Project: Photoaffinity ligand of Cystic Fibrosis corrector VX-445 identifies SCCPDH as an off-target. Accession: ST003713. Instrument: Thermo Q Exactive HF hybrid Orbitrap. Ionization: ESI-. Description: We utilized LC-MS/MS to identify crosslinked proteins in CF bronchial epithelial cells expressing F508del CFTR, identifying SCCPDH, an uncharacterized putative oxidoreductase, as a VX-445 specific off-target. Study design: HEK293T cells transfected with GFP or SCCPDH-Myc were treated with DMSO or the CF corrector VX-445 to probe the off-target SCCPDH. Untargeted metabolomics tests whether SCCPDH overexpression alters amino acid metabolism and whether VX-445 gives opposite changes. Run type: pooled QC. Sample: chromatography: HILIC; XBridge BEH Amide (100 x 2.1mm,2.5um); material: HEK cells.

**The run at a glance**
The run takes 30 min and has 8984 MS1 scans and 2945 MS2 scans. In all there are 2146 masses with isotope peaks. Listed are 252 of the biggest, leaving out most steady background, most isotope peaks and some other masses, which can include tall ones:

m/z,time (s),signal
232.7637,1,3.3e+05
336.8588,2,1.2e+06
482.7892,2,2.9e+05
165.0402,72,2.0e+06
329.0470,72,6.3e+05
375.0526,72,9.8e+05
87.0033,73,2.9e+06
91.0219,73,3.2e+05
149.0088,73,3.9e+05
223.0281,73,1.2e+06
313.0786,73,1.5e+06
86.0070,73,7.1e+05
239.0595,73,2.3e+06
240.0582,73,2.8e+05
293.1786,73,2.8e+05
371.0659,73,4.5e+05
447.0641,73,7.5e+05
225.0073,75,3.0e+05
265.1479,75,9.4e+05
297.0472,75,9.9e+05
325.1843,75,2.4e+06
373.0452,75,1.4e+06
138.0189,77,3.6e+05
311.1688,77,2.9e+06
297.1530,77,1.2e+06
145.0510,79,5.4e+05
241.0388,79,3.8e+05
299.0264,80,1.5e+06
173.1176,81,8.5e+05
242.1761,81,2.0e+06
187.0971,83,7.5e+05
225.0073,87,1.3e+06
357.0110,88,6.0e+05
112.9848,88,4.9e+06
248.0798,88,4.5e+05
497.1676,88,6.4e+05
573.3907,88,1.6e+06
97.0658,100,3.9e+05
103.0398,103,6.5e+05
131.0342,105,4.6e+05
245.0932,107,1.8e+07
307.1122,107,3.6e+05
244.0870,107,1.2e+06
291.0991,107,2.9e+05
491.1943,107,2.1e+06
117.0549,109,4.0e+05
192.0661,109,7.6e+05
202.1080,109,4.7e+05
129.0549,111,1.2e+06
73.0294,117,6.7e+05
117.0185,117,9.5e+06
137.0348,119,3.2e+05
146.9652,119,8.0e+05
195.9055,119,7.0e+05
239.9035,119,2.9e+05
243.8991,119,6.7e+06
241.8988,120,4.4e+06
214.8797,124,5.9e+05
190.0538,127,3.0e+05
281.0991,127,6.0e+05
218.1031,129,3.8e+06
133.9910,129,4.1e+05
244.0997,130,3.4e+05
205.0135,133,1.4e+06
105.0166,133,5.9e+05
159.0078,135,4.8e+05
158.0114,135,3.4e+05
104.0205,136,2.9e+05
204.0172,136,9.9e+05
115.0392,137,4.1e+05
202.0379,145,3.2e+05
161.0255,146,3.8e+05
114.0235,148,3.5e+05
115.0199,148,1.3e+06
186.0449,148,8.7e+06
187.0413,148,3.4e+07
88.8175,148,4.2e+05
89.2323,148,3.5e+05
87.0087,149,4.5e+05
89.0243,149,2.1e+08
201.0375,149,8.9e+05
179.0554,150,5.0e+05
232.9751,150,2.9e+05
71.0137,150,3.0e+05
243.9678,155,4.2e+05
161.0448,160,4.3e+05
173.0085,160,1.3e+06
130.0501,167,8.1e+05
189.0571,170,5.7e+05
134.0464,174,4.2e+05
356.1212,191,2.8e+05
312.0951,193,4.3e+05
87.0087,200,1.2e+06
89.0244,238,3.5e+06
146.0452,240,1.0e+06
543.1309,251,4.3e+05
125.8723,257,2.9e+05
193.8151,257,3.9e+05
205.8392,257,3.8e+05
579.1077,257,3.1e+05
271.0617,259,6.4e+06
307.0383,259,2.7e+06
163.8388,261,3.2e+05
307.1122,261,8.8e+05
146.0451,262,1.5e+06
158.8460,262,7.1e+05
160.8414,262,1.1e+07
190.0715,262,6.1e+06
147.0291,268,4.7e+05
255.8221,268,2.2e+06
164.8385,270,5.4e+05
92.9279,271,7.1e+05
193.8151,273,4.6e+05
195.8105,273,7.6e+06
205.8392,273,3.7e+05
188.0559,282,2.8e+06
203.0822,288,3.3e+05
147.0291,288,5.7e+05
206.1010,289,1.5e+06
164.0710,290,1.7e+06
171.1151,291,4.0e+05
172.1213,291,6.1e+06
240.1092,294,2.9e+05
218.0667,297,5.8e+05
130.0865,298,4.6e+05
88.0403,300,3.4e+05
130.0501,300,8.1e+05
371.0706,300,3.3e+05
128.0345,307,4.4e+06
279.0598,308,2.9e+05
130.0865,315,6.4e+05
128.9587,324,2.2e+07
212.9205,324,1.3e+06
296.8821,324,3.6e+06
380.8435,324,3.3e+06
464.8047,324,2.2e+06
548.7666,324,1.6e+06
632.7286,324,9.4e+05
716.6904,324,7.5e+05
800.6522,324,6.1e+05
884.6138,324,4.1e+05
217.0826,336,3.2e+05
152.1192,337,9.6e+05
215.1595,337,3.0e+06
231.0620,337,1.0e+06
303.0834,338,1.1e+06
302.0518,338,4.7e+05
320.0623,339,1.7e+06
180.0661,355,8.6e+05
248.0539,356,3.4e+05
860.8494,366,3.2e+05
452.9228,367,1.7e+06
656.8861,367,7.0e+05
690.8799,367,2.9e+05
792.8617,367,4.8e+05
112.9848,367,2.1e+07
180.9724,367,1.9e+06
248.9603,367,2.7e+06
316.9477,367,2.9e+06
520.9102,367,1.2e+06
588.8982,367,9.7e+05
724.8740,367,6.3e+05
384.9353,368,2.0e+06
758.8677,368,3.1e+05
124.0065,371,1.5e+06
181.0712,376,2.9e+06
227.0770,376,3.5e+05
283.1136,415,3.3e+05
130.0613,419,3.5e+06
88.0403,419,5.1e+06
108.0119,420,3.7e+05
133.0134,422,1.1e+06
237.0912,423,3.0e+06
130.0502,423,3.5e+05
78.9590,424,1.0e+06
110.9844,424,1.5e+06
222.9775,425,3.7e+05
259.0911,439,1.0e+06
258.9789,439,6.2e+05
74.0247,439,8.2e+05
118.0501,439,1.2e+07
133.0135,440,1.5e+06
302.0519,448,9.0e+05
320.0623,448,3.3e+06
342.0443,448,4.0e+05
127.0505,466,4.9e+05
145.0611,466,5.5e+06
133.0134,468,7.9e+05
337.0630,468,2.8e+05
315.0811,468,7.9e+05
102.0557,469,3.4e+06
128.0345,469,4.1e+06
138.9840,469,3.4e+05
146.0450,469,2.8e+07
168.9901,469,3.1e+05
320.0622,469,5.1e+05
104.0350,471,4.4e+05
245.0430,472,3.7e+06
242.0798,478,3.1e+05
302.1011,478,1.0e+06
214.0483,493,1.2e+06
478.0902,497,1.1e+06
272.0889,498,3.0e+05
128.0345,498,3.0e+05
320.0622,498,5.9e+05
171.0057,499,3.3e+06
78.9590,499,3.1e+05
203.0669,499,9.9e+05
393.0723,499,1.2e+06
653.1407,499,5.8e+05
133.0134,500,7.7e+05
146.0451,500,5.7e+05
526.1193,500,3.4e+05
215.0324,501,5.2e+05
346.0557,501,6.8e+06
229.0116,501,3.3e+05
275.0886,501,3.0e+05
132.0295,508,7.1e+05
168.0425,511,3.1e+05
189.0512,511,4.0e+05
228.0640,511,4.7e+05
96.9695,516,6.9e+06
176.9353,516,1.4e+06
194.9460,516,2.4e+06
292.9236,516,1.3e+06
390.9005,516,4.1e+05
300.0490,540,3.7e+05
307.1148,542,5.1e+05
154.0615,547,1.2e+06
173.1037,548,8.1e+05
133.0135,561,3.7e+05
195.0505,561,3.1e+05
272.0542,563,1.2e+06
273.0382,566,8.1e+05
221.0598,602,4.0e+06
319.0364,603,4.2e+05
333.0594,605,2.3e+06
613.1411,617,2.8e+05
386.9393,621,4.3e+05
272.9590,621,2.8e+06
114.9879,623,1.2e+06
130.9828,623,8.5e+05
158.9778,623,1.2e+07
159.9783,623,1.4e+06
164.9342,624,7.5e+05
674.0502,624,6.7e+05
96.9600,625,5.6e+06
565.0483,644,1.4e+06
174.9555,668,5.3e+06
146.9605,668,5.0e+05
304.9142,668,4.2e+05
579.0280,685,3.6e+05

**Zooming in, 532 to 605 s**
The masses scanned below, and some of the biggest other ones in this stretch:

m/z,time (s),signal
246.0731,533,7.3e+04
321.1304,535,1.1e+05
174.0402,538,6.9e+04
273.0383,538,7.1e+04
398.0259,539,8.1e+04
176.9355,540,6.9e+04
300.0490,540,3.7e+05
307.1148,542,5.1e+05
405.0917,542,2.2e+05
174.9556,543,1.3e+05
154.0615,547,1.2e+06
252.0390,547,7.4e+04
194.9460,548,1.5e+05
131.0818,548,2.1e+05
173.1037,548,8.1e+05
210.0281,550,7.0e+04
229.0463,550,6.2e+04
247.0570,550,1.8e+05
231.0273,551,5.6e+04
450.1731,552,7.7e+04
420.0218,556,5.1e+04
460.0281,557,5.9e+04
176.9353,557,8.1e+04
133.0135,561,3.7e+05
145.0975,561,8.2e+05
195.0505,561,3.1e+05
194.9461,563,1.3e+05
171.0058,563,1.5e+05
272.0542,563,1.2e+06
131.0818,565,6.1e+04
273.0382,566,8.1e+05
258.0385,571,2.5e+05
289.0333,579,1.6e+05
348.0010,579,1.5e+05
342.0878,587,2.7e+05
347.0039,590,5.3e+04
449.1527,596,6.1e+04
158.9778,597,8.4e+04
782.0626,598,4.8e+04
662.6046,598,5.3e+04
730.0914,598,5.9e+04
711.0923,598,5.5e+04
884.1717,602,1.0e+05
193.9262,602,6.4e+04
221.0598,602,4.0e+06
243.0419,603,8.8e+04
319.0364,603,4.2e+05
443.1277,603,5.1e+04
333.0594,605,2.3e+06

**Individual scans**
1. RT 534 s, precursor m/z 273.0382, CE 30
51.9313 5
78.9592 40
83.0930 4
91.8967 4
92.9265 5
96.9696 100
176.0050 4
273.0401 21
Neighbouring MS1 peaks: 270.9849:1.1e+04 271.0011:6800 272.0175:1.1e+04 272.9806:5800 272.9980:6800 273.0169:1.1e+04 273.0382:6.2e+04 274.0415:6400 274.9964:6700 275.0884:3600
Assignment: C7H14O9P-; most likely C7H15O9P as [M-H]-. No structure assigned.
Peak formulas, by exact mass:
78.9592 O3P- (C7H14O6 lost)
96.9696 H2O4P- (C7H12O5 lost)
273.0401 precursor
Chance of each structure for C7H15O9P [M-H]-:
COC(CO)C(O)C(O)C(=O)COP(=O)(O)O 0.11
Heptulose-2-Phosphate, CC1(OP(=O)(O)O)OC(CO)C(O)C(O)C1O 0.06
O=P(O)(O)OC1CC(O)C(O)C(C(O)CO)O1 0.05
not listed 0.78

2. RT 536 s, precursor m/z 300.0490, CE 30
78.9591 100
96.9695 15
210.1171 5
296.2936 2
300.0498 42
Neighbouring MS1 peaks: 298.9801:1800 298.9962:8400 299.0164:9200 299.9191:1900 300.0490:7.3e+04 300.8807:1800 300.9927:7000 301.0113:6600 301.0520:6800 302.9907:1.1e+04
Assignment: [M-H]- of C8H16NO9P; a weak lead is N-Acetyl-glucosamine 1-phosphate, CC(=O)NC1C(OP(=O)(O)O)OC(CO)C(O)C1O or something close to it.
Peak formulas, by exact mass:
78.9591 O3P-
96.9695 H2O4P-
300.0498 precursor

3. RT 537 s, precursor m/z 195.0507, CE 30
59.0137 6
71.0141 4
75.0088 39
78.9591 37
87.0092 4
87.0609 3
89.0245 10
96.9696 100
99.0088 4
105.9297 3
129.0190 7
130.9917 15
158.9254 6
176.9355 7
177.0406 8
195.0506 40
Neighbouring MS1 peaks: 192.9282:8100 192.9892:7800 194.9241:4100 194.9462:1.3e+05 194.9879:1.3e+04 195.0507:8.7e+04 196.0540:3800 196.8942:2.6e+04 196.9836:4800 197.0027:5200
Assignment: Tentative composition C6H11O7-. This scan alone may not settle the call. Some main peaks are unassigned, so the spectrum may be mixed. The spectrum may be mixed.

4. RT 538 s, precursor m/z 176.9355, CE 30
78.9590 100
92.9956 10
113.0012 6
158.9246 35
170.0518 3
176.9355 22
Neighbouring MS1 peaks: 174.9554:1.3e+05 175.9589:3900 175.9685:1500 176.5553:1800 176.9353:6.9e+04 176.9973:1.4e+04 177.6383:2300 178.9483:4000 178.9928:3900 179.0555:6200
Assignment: Reads as inorganic or metal-containing ion.

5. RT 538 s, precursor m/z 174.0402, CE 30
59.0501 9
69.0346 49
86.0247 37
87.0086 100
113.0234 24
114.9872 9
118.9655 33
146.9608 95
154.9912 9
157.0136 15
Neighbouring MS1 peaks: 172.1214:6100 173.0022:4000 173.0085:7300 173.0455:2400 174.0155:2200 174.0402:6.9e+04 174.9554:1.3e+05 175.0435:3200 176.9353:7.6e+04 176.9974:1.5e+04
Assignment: Tentative composition C6H8NO5-.
Peak formulas, by exact mass:
59.0501 C3H7O- (C3HNO4 lost)
69.0346 C4H5O- (C2H3NO4 lost)
86.0247 C3H4NO2- (C3H4O3 lost)
87.0086 C3H3O3- (C3H5NO2 lost)
113.0234 C5H5O3- (CH3NO2 lost)
157.0136 C6H5O5- (NH3 lost)

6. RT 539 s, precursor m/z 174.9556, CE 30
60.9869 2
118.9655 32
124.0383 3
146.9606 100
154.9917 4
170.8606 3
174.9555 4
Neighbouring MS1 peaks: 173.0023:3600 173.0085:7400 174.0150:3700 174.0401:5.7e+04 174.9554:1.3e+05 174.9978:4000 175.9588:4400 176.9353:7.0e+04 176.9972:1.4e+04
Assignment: Reads as inorganic or metal-containing ion. This scan alone may not settle the call.

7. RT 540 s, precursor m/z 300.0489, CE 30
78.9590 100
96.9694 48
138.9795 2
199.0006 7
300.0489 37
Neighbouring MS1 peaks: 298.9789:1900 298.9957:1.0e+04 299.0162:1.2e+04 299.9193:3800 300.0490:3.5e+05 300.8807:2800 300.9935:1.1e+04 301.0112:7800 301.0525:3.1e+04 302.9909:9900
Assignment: [M-H]- of C8H16NO9P; best candidate, uncertain: N-Acetyl-D-Glucosamine 6-Phosphate, CC(=O)NC1C(O)OC(COP(=O)(O)O)C(O)C1O. Likely class: Organooxygen compounds.
Peak formulas, by exact mass:
78.9590 O3P-
96.9694 H2O4P-
199.0006 C4H8O7P- (C4H7NO2 lost)
300.0489 precursor
Chance of each structure for C8H16NO9P [M-H]-:
N-Acetyl-D-Glucosamine 6-Phosphate, CC(=O)NC1C(O)OC(COP(=O)(O)O)C(O)C1O 0.61
CC(=O)NC(C=O)C(O)C(O)C(O)COP(=O)(O)O 0.07
not listed 0.32

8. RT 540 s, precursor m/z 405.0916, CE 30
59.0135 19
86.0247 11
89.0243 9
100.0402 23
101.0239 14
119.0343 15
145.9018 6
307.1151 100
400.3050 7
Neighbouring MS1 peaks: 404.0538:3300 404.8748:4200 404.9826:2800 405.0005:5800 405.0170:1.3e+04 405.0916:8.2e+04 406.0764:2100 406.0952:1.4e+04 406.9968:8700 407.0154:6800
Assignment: Precursor loses H3PO4 to 307.1151. No formula scored well. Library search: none.

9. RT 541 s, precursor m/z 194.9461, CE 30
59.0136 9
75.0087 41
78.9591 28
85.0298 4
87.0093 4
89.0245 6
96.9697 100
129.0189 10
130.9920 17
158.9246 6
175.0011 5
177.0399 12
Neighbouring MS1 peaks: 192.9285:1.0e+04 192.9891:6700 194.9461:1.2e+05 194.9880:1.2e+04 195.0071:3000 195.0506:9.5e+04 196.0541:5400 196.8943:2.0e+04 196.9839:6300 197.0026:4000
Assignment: Probably not a sample metabolite as such: salt cluster ion, C2H5O6PK-.

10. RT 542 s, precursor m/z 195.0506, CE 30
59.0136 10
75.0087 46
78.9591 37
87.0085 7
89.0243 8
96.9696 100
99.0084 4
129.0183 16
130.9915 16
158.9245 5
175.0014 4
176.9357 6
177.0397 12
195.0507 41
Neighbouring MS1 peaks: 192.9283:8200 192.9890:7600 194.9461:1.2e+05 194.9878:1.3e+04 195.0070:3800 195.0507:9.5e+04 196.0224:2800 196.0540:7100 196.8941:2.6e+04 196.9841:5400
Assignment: [M-H]- of C6H12O7; probably Gluconic acid, O=C(O)C(O)C(O)C(O)C(O)CO or a near isomer. Some main peaks are unassigned, so the spectrum may be mixed. The spectrum may be mixed.

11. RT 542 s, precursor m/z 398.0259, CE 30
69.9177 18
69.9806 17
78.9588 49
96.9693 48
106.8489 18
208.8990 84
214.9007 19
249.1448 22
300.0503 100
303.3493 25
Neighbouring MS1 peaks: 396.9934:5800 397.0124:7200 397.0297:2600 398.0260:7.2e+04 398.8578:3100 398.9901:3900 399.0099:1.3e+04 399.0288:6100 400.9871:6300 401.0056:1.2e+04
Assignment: Reads as inorganic or metal-containing ion.

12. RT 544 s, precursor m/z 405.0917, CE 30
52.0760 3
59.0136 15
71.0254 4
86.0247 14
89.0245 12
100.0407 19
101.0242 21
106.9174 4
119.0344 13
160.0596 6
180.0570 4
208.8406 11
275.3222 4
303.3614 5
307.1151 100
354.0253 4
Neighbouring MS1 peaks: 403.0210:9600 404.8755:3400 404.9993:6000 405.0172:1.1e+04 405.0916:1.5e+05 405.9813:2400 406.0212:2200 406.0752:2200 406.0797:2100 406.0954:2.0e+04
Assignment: Precursor loses H3PO4 to 307.1151. No formula scored well. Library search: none.

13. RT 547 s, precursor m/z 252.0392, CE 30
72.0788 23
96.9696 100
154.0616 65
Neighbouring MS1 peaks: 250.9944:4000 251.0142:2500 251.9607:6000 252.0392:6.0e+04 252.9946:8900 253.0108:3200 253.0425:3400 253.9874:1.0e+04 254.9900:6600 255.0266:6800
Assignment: Tentative composition C6H11N3O6P-. Likely class: Carboxylic acids and derivatives. This scan alone may not settle the call.
Peak formulas, by exact mass:
96.9696 H2O4P- (C6H9N3O2 lost)
154.0616 C6H8N3O2- (H3PO4 lost)

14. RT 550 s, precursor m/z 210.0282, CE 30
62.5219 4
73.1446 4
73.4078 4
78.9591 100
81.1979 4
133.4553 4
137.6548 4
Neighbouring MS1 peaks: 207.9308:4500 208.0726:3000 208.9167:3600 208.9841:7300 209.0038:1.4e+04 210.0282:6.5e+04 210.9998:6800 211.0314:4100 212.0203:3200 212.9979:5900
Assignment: C4H9N3O5P-; most likely C4H10N3O5P as [M-H]-. No structure assigned. Likely class: Carboxylic acids and derivatives. This scan alone may not settle the call.
Peak formulas, by exact mass:
78.9591 O3P- (C4H9N3O2 lost)
Chance of each structure for C4H10N3O5P [M-H]-:
Phosphocreatine, CN(CC(=O)O)C(=N)NP(=O)(O)O 0.35
phosphono 2-[carbamimidoyl(methyl)amino]acetate, CN(CC(=O)OP(=O)(O)O)C(=N)N 0.05
3-[[amino-(phosphonoamino)methylidene]amino]propanoic acid, NC(=NCCC(=O)O)NP(=O)(O)O 0.03
not listed 0.57

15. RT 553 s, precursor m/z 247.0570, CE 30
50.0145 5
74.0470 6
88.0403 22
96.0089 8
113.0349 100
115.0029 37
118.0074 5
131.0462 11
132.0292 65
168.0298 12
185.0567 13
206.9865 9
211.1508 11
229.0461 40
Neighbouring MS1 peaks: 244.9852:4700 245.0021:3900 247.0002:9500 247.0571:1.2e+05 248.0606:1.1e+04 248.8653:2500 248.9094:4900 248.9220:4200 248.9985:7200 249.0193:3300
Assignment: [M-H]- of C8H12N2O7; probably Aspartyl-Aspartate, NC(CC(=O)O)C(=O)NC(CC(=O)O)C(=O)O or a near isomer. Likely class: Carboxylic acids and derivatives.
Peak formulas, by exact mass:
88.0403 C3H6NO2- (C5H5NO5 lost)
96.0089 C4H2NO2- (C4H9NO5 lost)
113.0349 C4H5N2O2- (C4H6O5 lost)
115.0029 C4H3O4- (C4H8N2O3 lost)
131.0462 C4H7N2O3- (C4H4O4 lost)
132.0292 C4H6NO4- (C4H5NO3 lost)
168.0298 C7H6NO4- (CH5NO3 lost)
185.0567 C7H9N2O4- (CH2O3 lost)
229.0461 C8H9N2O6- (H2O lost)

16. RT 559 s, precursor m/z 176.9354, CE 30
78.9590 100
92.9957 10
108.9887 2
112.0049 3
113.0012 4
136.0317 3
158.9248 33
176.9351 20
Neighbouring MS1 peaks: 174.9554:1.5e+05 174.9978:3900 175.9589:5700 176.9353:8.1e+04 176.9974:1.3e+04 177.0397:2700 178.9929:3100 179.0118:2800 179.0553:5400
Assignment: Reads as inorganic or metal-containing ion.

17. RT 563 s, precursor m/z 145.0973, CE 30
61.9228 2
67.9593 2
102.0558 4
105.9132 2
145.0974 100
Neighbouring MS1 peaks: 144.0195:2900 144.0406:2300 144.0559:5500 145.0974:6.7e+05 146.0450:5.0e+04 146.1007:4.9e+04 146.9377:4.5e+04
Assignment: Tentative composition C6H13N2O2-.

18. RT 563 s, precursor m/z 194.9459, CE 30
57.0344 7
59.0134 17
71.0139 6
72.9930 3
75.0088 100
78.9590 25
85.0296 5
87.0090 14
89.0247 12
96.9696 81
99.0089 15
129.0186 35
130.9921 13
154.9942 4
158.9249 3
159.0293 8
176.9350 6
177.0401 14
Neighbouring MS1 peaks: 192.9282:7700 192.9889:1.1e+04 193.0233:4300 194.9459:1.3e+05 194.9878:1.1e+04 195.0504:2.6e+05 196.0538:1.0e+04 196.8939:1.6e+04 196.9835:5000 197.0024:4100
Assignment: Probably not a sample metabolite as such: salt cluster ion, C2H5O6PK-. The spectrum may be mixed.

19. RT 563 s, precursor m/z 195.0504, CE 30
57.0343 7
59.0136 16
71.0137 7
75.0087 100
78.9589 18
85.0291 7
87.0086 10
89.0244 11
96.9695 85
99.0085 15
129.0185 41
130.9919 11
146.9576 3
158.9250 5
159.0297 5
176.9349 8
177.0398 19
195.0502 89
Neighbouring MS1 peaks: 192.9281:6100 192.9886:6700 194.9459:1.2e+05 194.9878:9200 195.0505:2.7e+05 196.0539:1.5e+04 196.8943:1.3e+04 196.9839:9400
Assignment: [M-H]- of C6H12O7; probably Gluconic acid, O=C(O)C(O)C(O)C(O)C(O)CO or a near isomer. Likely class: Organooxygen compounds.
Peak formulas, by exact mass:
57.0343 C3H5O- (C3H6O6 lost)
59.0136 C2H3O2- (C4H8O5 lost)
71.0137 C3H3O2- (C3H8O5 lost)
75.0087 C2H3O3- (C4H8O4 lost)
85.0291 C4H5O2- (C2H6O5 lost)
87.0086 C3H3O3- (C3H8O4 lost)
89.0244 C3H5O3- (C3H6O4 lost)
99.0085 C4H3O3-
129.0185 C5H5O4-
159.0297 C6H7O5- (2 H2O lost)
177.0398 C6H9O6- (H2O lost)
195.0502 precursor

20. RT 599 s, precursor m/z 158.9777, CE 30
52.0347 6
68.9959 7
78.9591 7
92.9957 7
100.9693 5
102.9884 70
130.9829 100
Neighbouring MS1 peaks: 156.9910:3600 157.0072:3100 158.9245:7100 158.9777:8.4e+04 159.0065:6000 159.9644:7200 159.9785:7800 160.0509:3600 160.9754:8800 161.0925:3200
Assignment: Probably not a sample metabolite as such: magnesium adduct ion, MgC3H3O6-. This scan alone may not settle the call.

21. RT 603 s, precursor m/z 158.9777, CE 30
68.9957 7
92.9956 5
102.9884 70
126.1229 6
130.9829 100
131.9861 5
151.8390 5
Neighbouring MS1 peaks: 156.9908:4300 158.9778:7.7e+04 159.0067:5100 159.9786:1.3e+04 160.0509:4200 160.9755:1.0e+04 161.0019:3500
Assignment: Probably not a sample metabolite as such: magnesium adduct ion, MgC3H3O6-. This scan alone may not settle the call.

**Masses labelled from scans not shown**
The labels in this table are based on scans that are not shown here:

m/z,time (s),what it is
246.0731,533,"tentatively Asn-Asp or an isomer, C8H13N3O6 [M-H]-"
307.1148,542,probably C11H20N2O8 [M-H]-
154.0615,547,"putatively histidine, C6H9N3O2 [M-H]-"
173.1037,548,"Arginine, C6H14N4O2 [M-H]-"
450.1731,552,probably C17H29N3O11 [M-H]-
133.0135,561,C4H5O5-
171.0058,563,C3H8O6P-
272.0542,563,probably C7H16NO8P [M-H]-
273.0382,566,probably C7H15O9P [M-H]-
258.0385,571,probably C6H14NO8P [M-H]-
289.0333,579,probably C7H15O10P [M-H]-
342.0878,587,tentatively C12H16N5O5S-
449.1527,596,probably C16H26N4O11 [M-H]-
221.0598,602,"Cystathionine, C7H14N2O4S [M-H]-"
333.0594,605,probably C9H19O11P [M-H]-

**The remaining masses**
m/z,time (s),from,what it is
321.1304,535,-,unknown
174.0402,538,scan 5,tentatively C6H8NO5-
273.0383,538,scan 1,probably C7H15O9P [M-H]-
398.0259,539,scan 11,probably an inorganic or metal-containing ion
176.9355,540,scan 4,probably an inorganic or metal-containing ion
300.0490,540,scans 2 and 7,"tentatively N-Acetyl-glucosamine 1-phosphate or an isomer, C8H16NO9P [M-H]-"
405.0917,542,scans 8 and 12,unknown
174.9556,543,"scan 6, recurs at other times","probably an inorganic or metal-containing ion (perhaps background, or a peak's tail)"
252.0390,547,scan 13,tentatively C6H11N3O6P-
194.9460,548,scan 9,probably a salt cluster ion
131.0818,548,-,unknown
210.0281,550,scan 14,probably C4H10N3O5P [M-H]-
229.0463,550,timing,probably [M-H-H2O]- of the molecule that gives 247.0570 (likely Aspartyl-Aspartate or an isomer)
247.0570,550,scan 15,"likely Aspartyl-Aspartate or an isomer, C8H12N2O7 [M-H]-"
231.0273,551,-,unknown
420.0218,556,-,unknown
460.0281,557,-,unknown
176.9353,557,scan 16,probably an inorganic or metal-containing ion
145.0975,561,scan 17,tentatively C6H13N2O2-
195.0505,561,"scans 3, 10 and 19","likely Gluconic acid or an isomer, C6H12O7 [M-H]- (the spectrum may be mixed)"
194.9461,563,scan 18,probably a salt cluster ion
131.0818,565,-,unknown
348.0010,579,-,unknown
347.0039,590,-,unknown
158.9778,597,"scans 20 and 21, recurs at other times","probably a magnesium adduct ion (perhaps background, or a peak's tail)"
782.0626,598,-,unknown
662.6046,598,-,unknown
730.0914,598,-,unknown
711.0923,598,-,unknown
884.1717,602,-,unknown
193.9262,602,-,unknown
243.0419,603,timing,probably [M+Na-2H]- of the molecule that gives 221.0598 (Cystathionine)
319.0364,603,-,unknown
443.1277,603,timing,probably [2M-H]- of the molecule that gives 221.0598 (Cystathionine)

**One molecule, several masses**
- At 550 s, 2 masses probably come from one molecule, likely Aspartyl-Aspartate or an isomer (C8H12N2O7): 247.0570 [M-H]- and 229.0463 [M-H-H2O]-.
- At 602 s, 3 masses probably come from one molecule, Cystathionine (C7H14N2O4S): 221.0598 [M-H]-, 243.0419 [M+Na-2H]- and 443.1277 [2M-H]-.